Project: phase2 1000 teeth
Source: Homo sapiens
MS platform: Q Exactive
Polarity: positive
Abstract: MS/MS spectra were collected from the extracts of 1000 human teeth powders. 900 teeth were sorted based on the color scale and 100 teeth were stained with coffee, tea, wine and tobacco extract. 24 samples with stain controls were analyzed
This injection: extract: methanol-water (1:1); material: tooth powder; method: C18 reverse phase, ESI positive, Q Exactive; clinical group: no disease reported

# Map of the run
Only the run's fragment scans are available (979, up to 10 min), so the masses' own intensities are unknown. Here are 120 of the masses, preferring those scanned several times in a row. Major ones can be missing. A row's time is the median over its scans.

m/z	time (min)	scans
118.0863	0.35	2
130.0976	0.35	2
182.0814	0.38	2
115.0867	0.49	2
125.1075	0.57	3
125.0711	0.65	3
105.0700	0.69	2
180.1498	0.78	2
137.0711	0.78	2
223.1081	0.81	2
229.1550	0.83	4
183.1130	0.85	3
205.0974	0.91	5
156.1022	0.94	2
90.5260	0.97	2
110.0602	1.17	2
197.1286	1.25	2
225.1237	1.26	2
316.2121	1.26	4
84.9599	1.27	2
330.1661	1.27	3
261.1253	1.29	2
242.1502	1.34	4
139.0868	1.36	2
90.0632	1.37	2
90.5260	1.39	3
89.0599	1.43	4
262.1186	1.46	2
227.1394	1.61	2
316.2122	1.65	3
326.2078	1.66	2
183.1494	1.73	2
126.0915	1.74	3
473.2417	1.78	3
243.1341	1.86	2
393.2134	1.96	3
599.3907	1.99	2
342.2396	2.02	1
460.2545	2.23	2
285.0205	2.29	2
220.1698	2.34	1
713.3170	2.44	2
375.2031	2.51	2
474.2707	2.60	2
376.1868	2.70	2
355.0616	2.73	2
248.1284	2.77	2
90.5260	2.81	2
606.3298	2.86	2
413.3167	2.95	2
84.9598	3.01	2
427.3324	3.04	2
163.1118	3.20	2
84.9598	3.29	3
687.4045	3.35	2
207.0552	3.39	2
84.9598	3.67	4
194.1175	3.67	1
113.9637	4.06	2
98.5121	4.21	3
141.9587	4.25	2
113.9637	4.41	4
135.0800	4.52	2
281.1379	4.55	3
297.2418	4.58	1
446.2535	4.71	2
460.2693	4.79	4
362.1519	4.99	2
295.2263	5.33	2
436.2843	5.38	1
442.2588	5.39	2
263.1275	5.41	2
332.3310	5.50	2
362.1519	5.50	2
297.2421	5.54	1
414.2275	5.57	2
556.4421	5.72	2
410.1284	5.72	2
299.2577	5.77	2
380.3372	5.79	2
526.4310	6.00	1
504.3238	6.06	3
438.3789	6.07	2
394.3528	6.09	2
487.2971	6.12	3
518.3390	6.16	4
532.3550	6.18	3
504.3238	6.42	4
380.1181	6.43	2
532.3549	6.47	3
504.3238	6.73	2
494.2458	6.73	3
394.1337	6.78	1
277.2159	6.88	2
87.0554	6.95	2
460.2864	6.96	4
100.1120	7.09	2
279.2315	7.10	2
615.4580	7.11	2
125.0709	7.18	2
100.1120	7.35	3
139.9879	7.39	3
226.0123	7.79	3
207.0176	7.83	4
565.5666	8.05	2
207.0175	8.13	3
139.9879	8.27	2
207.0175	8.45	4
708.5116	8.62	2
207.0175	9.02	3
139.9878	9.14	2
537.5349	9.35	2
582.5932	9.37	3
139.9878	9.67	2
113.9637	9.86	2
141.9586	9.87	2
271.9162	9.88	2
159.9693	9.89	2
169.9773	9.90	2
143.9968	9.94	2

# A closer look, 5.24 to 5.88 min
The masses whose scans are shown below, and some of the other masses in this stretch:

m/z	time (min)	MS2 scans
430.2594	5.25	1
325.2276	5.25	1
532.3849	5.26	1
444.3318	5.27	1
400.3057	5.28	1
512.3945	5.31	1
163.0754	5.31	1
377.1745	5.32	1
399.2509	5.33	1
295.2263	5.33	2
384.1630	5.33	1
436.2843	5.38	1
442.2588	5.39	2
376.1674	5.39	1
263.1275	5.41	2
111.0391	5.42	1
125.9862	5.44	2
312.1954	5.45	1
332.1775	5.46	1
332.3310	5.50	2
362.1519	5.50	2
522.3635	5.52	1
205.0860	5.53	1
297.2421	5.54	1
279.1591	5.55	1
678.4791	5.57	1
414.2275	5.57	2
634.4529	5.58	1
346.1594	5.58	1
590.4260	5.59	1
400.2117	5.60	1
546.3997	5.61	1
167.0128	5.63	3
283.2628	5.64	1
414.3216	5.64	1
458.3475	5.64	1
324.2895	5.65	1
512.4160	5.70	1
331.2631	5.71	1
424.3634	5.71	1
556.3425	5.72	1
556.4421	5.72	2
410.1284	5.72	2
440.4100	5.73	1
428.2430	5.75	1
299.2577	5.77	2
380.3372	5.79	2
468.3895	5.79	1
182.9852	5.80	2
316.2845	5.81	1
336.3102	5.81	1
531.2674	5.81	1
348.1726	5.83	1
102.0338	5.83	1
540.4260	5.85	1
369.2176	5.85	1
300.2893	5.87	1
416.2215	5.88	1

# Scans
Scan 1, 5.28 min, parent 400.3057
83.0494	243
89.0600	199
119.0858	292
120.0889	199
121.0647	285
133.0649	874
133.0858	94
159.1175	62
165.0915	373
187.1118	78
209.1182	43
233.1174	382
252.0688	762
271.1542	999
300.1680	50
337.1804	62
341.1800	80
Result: Tentatively Triton X-45(n=4), CC(C)(C)CC(C)(C)c1ccc(OCCOCCOCCOCCO)cc1 (C22H38O5, [M+NH4]+). Estimated probability 0.52.
Peaks: 271.1542 C14H23O5+ | 209.1182 C12H17O3+ | 187.1118 C13H15O+ | 165.0915 C10H13O2+ | 159.1175 C12H15+ | 133.0649 C9H9O+ | 121.0647 C8H9O+ | 119.0858 C9H11+ | 83.0494 C5H7O+
Possible structures for C22H38O5 [M+NH4]+ (probability): Triton X-45(n=4), CC(C)(C)CC(C)(C)c1ccc(OCCOCCOCCOCCO)cc1, p=0.52 | not listed, p=0.48

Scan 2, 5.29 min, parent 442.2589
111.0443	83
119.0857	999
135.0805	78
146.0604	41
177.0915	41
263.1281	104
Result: Tentative composition C26H36NO5+. Another ion of the same compound would help confirm this. Estimated probability 0.71.
Peaks: 263.1281 C15H19O4+ | 177.0915 C11H13O2+ | 146.0604 C9H8NO+ | 135.0805 C9H11O+ | 119.0857 C9H11+ | 111.0443 C6H7O2+

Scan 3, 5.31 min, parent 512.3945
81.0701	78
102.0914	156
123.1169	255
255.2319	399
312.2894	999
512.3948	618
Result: Likely formula C29H53NO6 ([M+H]+, ion C29H54NO6+). Estimated probability 0.77.
Peaks: 512.3948 precursor | 312.2894 C19H38NO2+ | 255.2319 C16H31O2+ | 123.1169 C9H15+ | 102.0914 C5H12NO+ | 81.0701 C6H9+
Possible structures for C29H53NO6 [M+H]+ (probability): CCCCCCCCCCCCCC(=O)OCCN1C(C)(C)CC(OC(=O)CCC(=O)O)CC1(C)C (in silico), p=0.17 | not listed, p=0.83

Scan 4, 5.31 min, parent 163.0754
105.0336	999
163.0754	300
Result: Likely formula C10H10O2 ([M+H]+, ion C10H11O2+). A better scan would help confirm this. Estimated probability 0.80.
Peaks: 163.0754 precursor | 105.0336 C7H5O+ (C3H6O lost)
Possible structures for C10H10O2 [M+H]+ (probability): Allyl benzoate, C=CCOC(=O)c1ccccc1, p=0.30 | Benzoylacetone, CC(=O)CC(=O)c1ccccc1, p=0.21 | 1-(7-methoxycyclohepta-1,3,4,6-tetraen-1-yl)ethanone, COC1=CC=C=CC=C1C(C)=O, p=0.10 | not listed, p=0.39

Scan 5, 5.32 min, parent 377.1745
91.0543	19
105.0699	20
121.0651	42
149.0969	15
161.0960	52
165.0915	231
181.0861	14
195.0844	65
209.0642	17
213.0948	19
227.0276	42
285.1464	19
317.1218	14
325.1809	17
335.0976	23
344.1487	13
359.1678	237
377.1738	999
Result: Low-mass fragments fit 149.0969 C10H13O+, 105.0699 C8H9+, 91.0543 C7H7+. Tentative formulas, best first: C19H30NaO4S+, score 0.12. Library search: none.

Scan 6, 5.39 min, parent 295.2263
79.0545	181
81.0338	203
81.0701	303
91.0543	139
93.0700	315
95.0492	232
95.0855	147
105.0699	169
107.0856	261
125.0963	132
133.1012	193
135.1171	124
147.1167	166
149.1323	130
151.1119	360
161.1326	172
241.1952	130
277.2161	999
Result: A weak lead: FA 18:3;O, C18H30O3, [M+H]+. Estimated probability 0.55.
Peaks: 277.2161 C18H29O2+ (H2O lost) | 241.1952 C18H25+ (3 H2O lost) | 161.1326 C12H17+ | 151.1119 C10H15O+ | 149.1323 C11H17+ | 147.1167 C11H15+ | 135.1171 C10H15+ | 133.1012 C10H13+ | 125.0963 C8H13O+ | 107.0856 C8H11+ | 105.0699 C8H9+ | 95.0855 C7H11+ | 95.0492 C6H7O+ | 93.0700 C7H9+ | 91.0543 C7H7+ | 81.0701 C6H9+ | 81.0338 C5H5O+ | 79.0545 C6H7+

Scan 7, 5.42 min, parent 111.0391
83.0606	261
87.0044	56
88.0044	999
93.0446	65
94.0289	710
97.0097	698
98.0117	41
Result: No formula scored well. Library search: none.

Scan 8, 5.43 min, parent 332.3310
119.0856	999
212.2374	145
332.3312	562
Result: [M]+ of C23H42N; probably dodecyl-[(4-ethylphenyl)methyl]-dimethylazanium, CCCCCCCCCCCC[N+](C)(C)Cc1ccc(CC)cc1 or a near isomer. Estimated probability 0.72.
Peaks: 332.3312 precursor | 212.2374 C14H30N+ | 119.0856 C9H11+

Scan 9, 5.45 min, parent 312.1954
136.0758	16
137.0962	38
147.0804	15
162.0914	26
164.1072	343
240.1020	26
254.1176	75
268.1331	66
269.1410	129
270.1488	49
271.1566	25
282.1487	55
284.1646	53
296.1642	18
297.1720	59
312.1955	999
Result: [M+H]+ of C20H25NO2; a weak lead is CC1=CC(=O)C(C(C)C)=CC1=Nc1cc(C(C)C)c(O)cc1C or something close to it. Estimated probability 0.51.
Peaks: 312.1955 precursor | 297.1720 C19H23NO2+• | 296.1642 C19H22NO2+ (CH4 lost) | 284.1646 C18H22NO2+ (C2H4 lost) | 282.1487 C18H20NO2+ (C2H6 lost) | 270.1488 C17H20NO2+ (C3H6 lost) | 269.1410 C17H19NO2+• | 268.1331 C17H18NO2+ (C3H8 lost) | 254.1176 C16H16NO2+ (C4H10 lost) | 240.1020 C15H14NO2+ (C5H12 lost) | 164.1072 C10H14NO+ | 162.0914 C10H12NO+ | 147.0804 C10H11O+ | 137.0962 C9H13O+ | 136.0758 C8H10NO+
Possible structures for C20H25NO2 [M+H]+ (probability): CC1=CC(=O)C(C(C)C)=CC1=Nc1cc(C(C)C)c(O)cc1C, p=0.41 | not listed, p=0.59

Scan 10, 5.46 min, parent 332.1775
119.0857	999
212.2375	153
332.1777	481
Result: Low-mass fragments fit 119.0857 C9H11+. Tentative formulas, best first: C20H27ClNO+, score 0.14. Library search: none.

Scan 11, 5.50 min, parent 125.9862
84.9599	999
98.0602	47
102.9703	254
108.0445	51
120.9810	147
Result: Likely calcium adduct ion: CaC3H4NO2+. Estimated probability 0.65.

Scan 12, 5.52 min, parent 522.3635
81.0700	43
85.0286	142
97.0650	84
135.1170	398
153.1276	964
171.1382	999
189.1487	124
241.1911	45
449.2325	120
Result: [M+NH4]+ of C26H48O9; probably Rha-C10-C10, CCCCCCCC(CC(=O)O)OC(=O)CC(CCCCCCC)OC1OC(C)C(O)C(O)C1O or a near isomer. Estimated probability 0.76. Class: Fatty Acyls.
Peaks: 189.1487 C10H21O3+ | 171.1382 C10H19O2+ | 153.1276 C10H17O+ | 135.1170 C10H15+ | 97.0650 C6H9O+ | 85.0286 C4H5O2+ | 81.0700 C6H9+

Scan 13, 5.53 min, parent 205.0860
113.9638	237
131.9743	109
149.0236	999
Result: [M+H-H2O]+ of C12H14O4, probably Monobutyl phthalate, CCCCOC(=O)c1ccccc1C(=O)O. Estimated probability 0.72.
Peaks: 149.0236 C8H5O3+ from *C(=O)c1ccccc1C(=O)O
Possible structures for C12H14O4 [M+H-H2O]+ (probability): Monobutyl phthalate, CCCCOC(=O)c1ccccc1C(=O)O, p=0.72 | not listed, p=0.28

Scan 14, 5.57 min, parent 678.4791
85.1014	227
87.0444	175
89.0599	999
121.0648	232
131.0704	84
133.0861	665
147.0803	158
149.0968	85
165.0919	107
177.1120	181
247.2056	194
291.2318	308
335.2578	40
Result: [M+NH4]+ of C35H64O11; a weak lead is CCCCCCCCCc1ccc(OCCOCCOCCOCCOCCOCCOCCOCCOCCOCCO)cc1 or something close to it. Estimated probability 0.52. Class: Phenol ethers.
Peaks: 335.2578 C21H35O3+ | 291.2318 C19H31O2+ | 247.2056 C17H27O+ | 177.1120 C8H17O4+ | 165.0919 C10H13O2+ | 149.0968 C10H13O+ | 147.0803 C10H11O+ | 133.0861 C6H13O3+ | 131.0704 C6H11O3+ | 121.0648 C8H9O+ | 89.0599 C4H9O2+ | 87.0444 C4H7O2+ | 85.1014 C6H13+
Possible structures for C35H64O11 [M+NH4]+ (probability): CCCCCCCCCc1ccc(OCCOCCOCCOCCOCCOCCOCCOCCOCCOCCO)cc1, p=0.18 | CCCCCCC(C)(C)c1ccc(OCCOCCOCCOCCOCCOCCOCCOCCOCCOCCO)cc1, p=0.14 | CC(C)CC(C)CC(C)c1ccc(OCCOCCOCCOCCOCCOCCOCCOCCOCCOCCO)cc1, p=0.06 | not listed, p=0.62

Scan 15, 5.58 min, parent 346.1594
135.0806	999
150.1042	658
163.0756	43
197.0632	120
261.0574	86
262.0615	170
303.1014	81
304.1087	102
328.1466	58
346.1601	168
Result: Tentative formulas, best first: C18H24N3O2S+, score 0.26. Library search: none.

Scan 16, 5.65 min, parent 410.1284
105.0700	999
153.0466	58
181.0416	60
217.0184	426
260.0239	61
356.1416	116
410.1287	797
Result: Likely formula C21H25Cl2NO3 ([M+H]+, ion C21H26Cl2NO3+). Estimated probability 0.87.
Peaks: 410.1287 precursor | 356.1416 C21H23ClNO2+ | 260.0239 C11H12Cl2NO2+ | 217.0184 C10H11Cl2O+ | 181.0416 C10H10ClO+ | 153.0466 C9H10Cl+ | 105.0700 C8H9+

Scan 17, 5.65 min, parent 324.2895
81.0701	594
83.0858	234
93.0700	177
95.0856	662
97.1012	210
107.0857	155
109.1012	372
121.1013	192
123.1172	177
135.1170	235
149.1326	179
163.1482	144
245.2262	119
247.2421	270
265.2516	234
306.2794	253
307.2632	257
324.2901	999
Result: Likely formula C20H37NO2 ([M+H]+, ion C20H38NO2+). Estimated probability 0.94.
Peaks: 324.2901 precursor | 307.2632 C20H35O2+ (NH3 lost) | 306.2794 C20H36NO+ (H2O lost) | 265.2516 C18H33O+ (C2H5NO lost) | 247.2421 C18H31+ (C2H7NO2 lost) | 245.2262 C18H29+ | 163.1482 C12H19+ | 149.1326 C11H17+ | 135.1170 C10H15+ | 123.1172 C9H15+ | 121.1013 C9H13+ | 109.1012 C8H13+ | 107.0857 C8H11+ | 97.1012 C7H13+ | 95.0856 C7H11+ | 93.0700 C7H9+ | 83.0858 C6H11+ | 81.0701 C6H9+

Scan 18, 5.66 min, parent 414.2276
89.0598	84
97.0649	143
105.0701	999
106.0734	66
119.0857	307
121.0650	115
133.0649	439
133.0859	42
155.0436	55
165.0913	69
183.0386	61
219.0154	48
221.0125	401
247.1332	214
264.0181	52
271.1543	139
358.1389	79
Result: Likely formula C24H28O5 ([M+NH4]+, ion C24H32NO5+). Estimated probability 0.87.
Peaks: 271.1543 C14H23O5+ | 247.1332 C15H19O3+ | 165.0913 C10H13O2+ | 133.0649 C9H9O+ | 121.0650 C8H9O+ | 119.0857 C9H11+ | 105.0701 C8H9+ | 97.0649 C6H9O+

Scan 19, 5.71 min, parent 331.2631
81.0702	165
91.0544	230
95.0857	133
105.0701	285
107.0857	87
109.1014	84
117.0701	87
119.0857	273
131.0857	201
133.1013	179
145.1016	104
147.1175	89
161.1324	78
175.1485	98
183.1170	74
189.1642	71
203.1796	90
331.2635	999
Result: Likely formula C22H34O2 ([M+H]+, ion C22H35O2+). Estimated probability 0.81.
Peaks: 331.2635 precursor | 203.1796 C15H23+ | 189.1642 C14H21+ | 175.1485 C13H19+ | 161.1324 C12H17+ | 147.1175 C11H15+ | 145.1016 C11H13+ | 133.1013 C10H13+ | 131.0857 C10H11+ | 119.0857 C9H11+ | 117.0701 C9H9+ | 109.1014 C8H13+ | 107.0857 C8H11+ | 105.0701 C8H9+ | 95.0857 C7H11+ | 91.0544 C7H7+ | 81.0702 C6H9+

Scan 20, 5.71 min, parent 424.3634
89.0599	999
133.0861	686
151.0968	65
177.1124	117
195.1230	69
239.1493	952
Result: [M+NH4]+ of C22H46O6; probably Laureth-5, CCCCCCCCCCCCOCCOCCOCCOCCOCCO or a near isomer. Estimated probability 0.78.
Peaks: 239.1493 C10H23O6+ | 195.1230 C8H19O5+ | 151.0968 C6H15O4+
Possible structures for C22H46O6 [M+NH4]+ (probability): Laureth-5, CCCCCCCCCCCCOCCOCCOCCOCCOCCO, p=0.49 | CCCCCCCCCCC(C)OCCOCCOCCOCCOCCO, p=0.17 | CCCCCCCCCC(CC)OCCOCCOCCOCCOCCO, p=0.09 | CCCCCCCC(CCCC)OCCOCCOCCOCCOCCO, p=0.04 | not listed, p=0.21

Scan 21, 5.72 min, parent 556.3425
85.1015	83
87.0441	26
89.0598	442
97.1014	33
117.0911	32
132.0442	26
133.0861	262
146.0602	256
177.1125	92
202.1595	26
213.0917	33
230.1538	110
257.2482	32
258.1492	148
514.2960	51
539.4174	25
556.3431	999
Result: Neutral losses: C3H6 to 514.2960. Low-mass fragments fit 97.1014 C7H13+, 89.0598 C4H9O2+, 87.0441 C4H7O2+, 85.1015 C6H13+. Often a marker: 89.0598 (polyethylene glycol unit); isomers are possible. No formula scored well. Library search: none.

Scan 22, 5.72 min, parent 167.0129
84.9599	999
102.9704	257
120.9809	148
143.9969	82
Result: Reads as inorganic or metal-containing ion. Estimated probability 0.80.

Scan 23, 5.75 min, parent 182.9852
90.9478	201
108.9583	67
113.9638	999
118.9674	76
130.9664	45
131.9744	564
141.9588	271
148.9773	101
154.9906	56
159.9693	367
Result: Reads as inorganic or metal-containing ion. Estimated probability 0.80.

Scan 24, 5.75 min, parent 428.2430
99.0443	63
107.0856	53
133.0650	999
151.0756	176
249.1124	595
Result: Tentative composition C25H34NO5+. Estimated probability 0.52.
Peaks: 249.1124 C14H17O4+ | 151.0756 C9H11O2+ | 133.0650 C9H9O+ | 107.0856 C8H11+ | 99.0443 C5H7O2+

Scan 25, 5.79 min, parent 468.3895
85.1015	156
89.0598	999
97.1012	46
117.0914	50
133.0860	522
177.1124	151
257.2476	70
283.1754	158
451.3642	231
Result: Likely formula C24H50O7 ([M+NH4]+, ion C24H54NO7+). Estimated probability 0.82. Class: Organooxygen compounds.
Peaks: 451.3642 C24H51O7+ (NH3 lost) | 283.1754 C12H27O7+ | 257.2476 C16H33O2+ | 117.0914 C6H13O2+ | 97.1012 C7H13+ | 85.1015 C6H13+
Possible structures for C24H50O7 [M+NH4]+ (probability): Hexaethylene glycol monododecyl ether, CCCCCCCCCCCCOCCOCCOCCOCCOCCOCCO, p=0.38 | CCCCCCCCCCC(C)OCCOCCOCCOCCOCCOCCO (in silico), p=0.05 | not listed, p=0.57

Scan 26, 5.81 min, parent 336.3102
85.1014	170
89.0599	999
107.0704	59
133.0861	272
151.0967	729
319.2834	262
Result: [M+NH4]+ of C18H38O4; probably Triethylene Glycol Monododecyl Ether, CCCCCCCCCCCCOCCOCCOCCO or a near isomer. Estimated probability 0.72.
Peaks: 319.2834 C18H39O4+ (NH3 lost) | 151.0967 C6H15O4+ | 107.0704 C4H11O3+ | 85.1014 C6H13+

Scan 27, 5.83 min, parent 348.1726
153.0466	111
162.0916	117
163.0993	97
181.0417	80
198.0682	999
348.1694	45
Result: Likely formula C20H26ClNO2 ([M+H]+, ion C20H27ClNO2+). Estimated probability 0.76.
Peaks: 348.1694 precursor | 198.0682 C10H13ClNO+ | 181.0417 C10H10ClO+ | 162.0916 C10H12NO+ | 153.0466 C9H10Cl+

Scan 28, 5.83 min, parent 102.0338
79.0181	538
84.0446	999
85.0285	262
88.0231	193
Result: No formula scored well. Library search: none.

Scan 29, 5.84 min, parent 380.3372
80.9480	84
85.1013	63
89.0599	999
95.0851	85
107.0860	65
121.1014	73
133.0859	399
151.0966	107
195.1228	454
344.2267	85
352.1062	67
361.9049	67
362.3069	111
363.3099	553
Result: [M+NH4]+ of C20H42O5; probably 3,6,9,12-Tetraoxatetracosan-1-ol, CCCCCCCCCCCCOCCOCCOCCOCCO or a near isomer. Estimated probability 0.80. Class: Organooxygen compounds.
Peaks: 363.3099 C20H43O5+ (NH3 lost) | 195.1228 C8H19O5+ | 151.0966 C6H15O4+ | 121.1014 C9H13+ | 107.0860 C8H11+ | 95.0851 C7H11+ | 85.1013 C6H13+

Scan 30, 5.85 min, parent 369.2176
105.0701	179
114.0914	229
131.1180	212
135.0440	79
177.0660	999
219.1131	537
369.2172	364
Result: Likely formula C22H28N2O3 ([M+H]+, ion C22H29N2O3+). Estimated probability 0.86.
Peaks: 369.2172 precursor | 219.1131 C12H15N2O2+ | 177.0660 C9H9N2O2+ | 135.0440 C8H7O2+ | 131.1180 C6H15N2O+ | 114.0914 C6H12NO+ | 105.0701 C8H9+

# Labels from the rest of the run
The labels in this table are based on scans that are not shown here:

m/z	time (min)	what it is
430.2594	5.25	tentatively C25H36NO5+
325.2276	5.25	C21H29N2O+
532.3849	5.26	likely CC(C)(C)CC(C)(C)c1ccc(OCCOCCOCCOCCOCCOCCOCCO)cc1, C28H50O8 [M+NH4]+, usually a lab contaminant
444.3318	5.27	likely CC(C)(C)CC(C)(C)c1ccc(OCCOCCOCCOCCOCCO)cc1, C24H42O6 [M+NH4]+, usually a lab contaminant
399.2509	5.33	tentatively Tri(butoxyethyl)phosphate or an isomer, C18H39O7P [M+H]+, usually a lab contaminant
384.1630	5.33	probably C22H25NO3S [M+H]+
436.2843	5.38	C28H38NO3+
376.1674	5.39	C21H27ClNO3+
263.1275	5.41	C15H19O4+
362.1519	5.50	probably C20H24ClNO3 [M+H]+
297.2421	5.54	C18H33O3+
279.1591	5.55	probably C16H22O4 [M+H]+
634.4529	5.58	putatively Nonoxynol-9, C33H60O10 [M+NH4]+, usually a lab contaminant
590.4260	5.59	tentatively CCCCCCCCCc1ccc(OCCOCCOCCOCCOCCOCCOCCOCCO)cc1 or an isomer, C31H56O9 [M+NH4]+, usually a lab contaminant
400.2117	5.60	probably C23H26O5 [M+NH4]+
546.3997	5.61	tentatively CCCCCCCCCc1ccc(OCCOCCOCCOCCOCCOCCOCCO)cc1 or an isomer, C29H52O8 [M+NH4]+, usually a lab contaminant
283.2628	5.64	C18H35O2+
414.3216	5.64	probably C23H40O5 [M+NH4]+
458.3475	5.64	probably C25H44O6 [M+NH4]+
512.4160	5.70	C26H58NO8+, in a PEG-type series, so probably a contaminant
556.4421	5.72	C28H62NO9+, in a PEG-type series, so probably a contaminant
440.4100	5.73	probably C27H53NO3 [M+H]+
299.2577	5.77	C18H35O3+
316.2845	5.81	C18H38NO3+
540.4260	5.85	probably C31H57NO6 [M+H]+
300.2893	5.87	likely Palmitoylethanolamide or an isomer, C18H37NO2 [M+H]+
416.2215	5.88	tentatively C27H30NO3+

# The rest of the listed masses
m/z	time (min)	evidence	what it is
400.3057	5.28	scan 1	tentatively Triton X-45(n=4), C22H38O5 [M+NH4]+, usually a lab contaminant
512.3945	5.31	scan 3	probably C29H53NO6 [M+H]+
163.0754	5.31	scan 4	probably C10H10O2 [M+H]+
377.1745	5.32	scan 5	not assigned
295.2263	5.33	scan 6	tentatively FA 18:3;O, C18H30O3 [M+H]+
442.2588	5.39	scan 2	tentatively C26H36NO5+
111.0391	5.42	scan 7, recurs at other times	not assigned (perhaps background, or a peak's tail)
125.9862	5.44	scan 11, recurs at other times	probably a calcium adduct ion (perhaps background, or a peak's tail)
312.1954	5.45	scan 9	tentatively CC1=CC(=O)C(C(C)C)=CC1=Nc1cc(C(C)C)c(O)cc1C or an isomer, C20H25NO2 [M+H]+
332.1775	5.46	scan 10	not assigned
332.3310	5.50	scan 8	likely dodecyl-[(4-ethylphenyl)methyl]-dimethylazanium or an isomer, C23H42N [M]+, usually a lab contaminant
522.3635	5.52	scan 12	likely Rha-C10-C10 or an isomer, C26H48O9 [M+NH4]+
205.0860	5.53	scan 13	likely Monobutyl phthalate, C12H14O4 [M+H-H2O]+, usually a lab contaminant
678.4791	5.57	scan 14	tentatively CCCCCCCCCc1ccc(OCCOCCOCCOCCOCCOCCOCCOCCOCCOCCO)cc1 or an isomer, C35H64O11 [M+NH4]+, usually a lab contaminant
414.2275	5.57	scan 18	probably C24H28O5 [M+NH4]+
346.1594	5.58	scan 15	not assigned
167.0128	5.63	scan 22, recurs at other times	probably an inorganic or metal-containing ion (perhaps background, or a peak's tail)
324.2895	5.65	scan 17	probably C20H37NO2 [M+H]+
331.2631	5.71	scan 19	probably C22H34O2 [M+H]+
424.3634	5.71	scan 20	likely Laureth-5 or an isomer, C22H46O6 [M+NH4]+, usually a lab contaminant
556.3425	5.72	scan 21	not assigned
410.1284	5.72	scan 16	probably C21H25Cl2NO3 [M+H]+
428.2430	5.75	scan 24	tentatively C25H34NO5+
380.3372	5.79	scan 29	likely 3,6,9,12-Tetraoxatetracosan-1-ol or an isomer, C20H42O5 [M+NH4]+, usually a lab contaminant
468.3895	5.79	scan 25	probably C24H50O7 [M+NH4]+, in a PEG-type series, so probably a contaminant
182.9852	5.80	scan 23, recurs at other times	probably an inorganic or metal-containing ion (perhaps background, or a peak's tail)
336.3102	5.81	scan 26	likely Triethylene Glycol Monododecyl Ether or an isomer, C18H38O4 [M+NH4]+, usually a lab contaminant
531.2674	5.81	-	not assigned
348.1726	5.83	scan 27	probably C20H26ClNO2 [M+H]+
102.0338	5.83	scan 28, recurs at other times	not assigned (perhaps background, or a peak's tail)
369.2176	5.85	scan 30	probably C22H28N2O3 [M+H]+